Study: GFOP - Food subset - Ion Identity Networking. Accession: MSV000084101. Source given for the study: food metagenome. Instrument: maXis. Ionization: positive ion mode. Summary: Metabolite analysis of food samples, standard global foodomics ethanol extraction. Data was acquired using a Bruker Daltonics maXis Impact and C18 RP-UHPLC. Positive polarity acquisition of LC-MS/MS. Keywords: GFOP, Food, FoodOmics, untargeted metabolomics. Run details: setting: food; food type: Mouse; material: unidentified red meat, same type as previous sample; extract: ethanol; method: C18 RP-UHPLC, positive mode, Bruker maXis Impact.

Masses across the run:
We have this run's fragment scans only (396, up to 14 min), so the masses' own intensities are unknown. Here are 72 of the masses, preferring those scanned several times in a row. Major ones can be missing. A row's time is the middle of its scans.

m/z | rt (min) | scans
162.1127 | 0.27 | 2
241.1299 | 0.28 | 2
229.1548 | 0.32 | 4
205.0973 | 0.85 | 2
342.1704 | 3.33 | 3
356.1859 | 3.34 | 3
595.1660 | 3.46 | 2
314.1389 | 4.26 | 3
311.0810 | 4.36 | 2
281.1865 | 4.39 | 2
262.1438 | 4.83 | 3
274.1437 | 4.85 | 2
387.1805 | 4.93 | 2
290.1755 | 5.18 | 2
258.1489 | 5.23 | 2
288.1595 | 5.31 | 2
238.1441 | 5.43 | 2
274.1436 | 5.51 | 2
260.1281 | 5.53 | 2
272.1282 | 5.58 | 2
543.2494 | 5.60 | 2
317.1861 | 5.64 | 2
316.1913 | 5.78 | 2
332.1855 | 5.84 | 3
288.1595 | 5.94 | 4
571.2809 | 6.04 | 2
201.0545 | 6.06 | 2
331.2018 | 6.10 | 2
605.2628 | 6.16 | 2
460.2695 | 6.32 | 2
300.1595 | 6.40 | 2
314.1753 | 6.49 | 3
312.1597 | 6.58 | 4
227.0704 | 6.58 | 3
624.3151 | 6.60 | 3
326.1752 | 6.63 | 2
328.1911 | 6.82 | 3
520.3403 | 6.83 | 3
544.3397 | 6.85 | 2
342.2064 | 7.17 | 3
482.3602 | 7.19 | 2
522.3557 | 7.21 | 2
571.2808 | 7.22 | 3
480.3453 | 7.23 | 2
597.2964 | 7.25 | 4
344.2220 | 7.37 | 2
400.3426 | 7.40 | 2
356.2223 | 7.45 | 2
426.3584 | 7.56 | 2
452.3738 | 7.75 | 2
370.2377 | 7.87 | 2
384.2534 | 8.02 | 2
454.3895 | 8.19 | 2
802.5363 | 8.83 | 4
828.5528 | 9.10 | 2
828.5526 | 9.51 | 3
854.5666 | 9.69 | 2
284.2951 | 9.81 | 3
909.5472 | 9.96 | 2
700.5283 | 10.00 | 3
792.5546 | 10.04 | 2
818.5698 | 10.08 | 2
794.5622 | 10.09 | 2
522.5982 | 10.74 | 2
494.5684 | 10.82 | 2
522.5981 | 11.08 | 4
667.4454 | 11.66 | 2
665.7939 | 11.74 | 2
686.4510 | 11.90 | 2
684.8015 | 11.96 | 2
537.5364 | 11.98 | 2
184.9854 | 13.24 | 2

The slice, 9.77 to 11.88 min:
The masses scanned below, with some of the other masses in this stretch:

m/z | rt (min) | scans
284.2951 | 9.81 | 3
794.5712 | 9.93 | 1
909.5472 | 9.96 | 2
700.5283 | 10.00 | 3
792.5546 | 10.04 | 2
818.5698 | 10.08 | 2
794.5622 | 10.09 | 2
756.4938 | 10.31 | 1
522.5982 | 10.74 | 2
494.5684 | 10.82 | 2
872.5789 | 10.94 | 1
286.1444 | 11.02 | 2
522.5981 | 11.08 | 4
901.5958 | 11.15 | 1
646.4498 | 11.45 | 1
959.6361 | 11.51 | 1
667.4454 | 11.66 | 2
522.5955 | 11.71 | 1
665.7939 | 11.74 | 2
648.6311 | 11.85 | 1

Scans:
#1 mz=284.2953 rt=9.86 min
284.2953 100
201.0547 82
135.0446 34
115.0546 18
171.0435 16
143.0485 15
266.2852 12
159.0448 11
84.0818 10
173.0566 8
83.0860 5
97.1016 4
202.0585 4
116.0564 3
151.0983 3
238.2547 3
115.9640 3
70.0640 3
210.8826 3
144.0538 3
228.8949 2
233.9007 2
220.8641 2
Composition C18H38NO+; not identified further. A better scan would help confirm this.

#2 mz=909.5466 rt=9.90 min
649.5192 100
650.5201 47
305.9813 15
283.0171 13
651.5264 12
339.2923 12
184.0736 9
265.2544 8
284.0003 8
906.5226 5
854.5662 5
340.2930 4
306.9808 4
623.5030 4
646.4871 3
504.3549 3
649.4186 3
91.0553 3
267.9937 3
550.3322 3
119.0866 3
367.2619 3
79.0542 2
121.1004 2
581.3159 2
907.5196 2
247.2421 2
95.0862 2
Likely formula C49H81O13P ([M+H]+, ion C49H82O13P+). Estimated probability 0.85. Class: Glycerophospholipids.

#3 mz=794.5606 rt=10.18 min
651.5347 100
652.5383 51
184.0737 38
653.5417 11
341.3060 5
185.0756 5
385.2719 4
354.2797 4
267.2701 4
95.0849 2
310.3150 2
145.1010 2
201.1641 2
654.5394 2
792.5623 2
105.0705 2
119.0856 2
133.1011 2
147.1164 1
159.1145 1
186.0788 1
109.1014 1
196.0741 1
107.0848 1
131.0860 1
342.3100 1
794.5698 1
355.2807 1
Ion formula probably C45H79NO8P+. The selected precursor is its M+2 isotope peak. Estimated probability 0.78.

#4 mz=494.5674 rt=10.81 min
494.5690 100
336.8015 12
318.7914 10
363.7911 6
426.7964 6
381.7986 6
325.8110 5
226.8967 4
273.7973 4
Reads as inorganic or metal-containing ion. Estimated probability 0.80.

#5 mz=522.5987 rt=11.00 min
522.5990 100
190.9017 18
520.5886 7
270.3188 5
Reads as inorganic or metal-containing ion. Estimated probability 0.80.

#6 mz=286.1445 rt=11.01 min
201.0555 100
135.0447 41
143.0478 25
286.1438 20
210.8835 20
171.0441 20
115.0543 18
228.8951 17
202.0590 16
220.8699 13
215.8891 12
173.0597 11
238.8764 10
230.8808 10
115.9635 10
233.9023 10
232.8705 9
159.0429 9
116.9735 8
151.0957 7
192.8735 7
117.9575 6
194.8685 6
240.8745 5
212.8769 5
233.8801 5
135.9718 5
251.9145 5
Composition C17H20NO3+; not identified further. Estimated probability 0.98. Class: Benzodioxoles. A better scan would help confirm this.
Fragment ions: m/z 115.0543 C9H7+; m/z 135.0447 C8H7O2+; m/z 171.0441 C11H7O2+; m/z 173.0597 C11H9O2+; m/z 201.0555 C12H9O3+ loss of C5H11N; m/z 286.1438 precursor

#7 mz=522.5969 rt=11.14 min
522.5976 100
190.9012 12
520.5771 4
Composition C36H76N+; not identified further. A better scan would help confirm this.

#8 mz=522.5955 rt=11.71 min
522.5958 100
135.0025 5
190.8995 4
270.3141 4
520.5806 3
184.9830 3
Composition C36H76N+; not identified further. A better scan would help confirm this.

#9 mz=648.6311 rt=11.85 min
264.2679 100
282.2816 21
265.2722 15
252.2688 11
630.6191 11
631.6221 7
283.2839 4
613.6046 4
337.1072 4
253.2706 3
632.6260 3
Tentatively the lipid Cer 42:2;O2 (C42H81NO3, [M+H]+). Estimated probability 0.61.
Fragment ions: m/z 252.2688 C17H34N+; m/z 264.2679 C18H34N+; m/z 630.6191 C42H80NO2+ loss of H2O

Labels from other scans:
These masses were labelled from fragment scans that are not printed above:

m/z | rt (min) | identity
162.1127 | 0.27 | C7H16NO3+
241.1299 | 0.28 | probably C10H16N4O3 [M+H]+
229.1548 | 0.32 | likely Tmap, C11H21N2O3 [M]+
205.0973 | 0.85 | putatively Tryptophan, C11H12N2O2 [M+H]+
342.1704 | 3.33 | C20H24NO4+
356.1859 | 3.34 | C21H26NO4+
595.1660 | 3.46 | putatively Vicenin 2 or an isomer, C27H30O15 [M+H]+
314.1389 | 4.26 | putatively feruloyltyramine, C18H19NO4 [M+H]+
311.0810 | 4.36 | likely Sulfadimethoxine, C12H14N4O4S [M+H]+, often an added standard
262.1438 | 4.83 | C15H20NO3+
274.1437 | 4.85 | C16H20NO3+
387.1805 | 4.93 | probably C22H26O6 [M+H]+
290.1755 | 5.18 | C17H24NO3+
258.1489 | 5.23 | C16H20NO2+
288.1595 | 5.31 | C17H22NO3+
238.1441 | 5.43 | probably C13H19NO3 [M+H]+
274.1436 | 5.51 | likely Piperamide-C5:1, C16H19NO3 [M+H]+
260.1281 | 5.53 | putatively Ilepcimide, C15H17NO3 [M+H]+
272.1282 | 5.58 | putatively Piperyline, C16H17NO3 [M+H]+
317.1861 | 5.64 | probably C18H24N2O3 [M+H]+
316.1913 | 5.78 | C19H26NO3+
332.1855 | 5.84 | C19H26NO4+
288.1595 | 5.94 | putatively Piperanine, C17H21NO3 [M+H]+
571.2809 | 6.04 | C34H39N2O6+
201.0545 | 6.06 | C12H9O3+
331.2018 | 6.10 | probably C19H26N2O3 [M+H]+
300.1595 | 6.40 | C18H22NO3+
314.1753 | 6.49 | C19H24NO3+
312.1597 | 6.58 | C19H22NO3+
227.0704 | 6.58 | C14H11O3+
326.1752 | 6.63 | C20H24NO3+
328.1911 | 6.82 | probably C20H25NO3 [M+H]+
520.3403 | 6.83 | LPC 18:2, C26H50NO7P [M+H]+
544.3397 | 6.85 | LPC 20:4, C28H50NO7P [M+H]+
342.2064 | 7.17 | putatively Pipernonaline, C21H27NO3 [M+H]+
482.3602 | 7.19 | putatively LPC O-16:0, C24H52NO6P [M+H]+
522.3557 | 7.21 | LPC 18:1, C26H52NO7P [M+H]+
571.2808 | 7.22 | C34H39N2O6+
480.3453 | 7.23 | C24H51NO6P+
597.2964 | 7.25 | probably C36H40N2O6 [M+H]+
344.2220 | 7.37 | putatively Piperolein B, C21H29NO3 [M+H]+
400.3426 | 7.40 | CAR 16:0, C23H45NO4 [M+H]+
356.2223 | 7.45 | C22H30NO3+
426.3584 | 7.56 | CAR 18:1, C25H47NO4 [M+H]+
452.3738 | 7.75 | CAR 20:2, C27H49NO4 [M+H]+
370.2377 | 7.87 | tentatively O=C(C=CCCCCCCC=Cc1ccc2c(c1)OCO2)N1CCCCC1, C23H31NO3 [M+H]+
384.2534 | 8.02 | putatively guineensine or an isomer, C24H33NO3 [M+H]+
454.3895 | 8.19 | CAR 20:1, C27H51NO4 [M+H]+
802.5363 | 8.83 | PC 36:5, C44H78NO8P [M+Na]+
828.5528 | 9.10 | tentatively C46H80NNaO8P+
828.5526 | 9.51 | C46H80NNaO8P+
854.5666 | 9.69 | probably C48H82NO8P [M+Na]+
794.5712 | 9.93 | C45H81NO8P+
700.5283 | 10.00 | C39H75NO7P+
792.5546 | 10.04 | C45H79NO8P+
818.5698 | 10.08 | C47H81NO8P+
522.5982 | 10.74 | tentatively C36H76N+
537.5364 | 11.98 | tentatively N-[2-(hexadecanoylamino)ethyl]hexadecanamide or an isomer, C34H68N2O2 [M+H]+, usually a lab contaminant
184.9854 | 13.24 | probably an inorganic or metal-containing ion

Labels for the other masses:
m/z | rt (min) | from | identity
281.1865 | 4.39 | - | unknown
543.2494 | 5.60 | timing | probably [2M+H]+ of the molecule that gives 272.1282 (putatively Piperyline)
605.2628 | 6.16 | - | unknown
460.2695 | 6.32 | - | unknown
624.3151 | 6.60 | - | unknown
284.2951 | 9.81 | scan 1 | probably C18H38NO+
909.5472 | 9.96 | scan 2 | probably C49H81O13P [M+H]+
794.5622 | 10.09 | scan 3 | perhaps an isotope peak of C45H79NO8P+
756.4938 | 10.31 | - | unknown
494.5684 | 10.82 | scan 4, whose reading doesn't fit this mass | unknown
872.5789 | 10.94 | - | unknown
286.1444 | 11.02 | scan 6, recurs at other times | probably C17H20NO3+ (perhaps background, or a peak's tail)
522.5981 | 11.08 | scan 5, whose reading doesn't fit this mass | unknown
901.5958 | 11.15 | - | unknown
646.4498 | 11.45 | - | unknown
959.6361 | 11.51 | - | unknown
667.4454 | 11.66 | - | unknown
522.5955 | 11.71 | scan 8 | probably C36H76N+
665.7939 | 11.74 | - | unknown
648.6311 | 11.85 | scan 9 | tentatively Cer 42:2;O2, C42H81NO3 [M+H]+
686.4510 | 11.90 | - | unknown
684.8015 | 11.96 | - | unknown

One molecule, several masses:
- At 5.58 min, 2 masses probably come from one molecule, putatively Piperyline (C16H17NO3): 272.1282 [M+H]+ and 543.2494 [2M+H]+.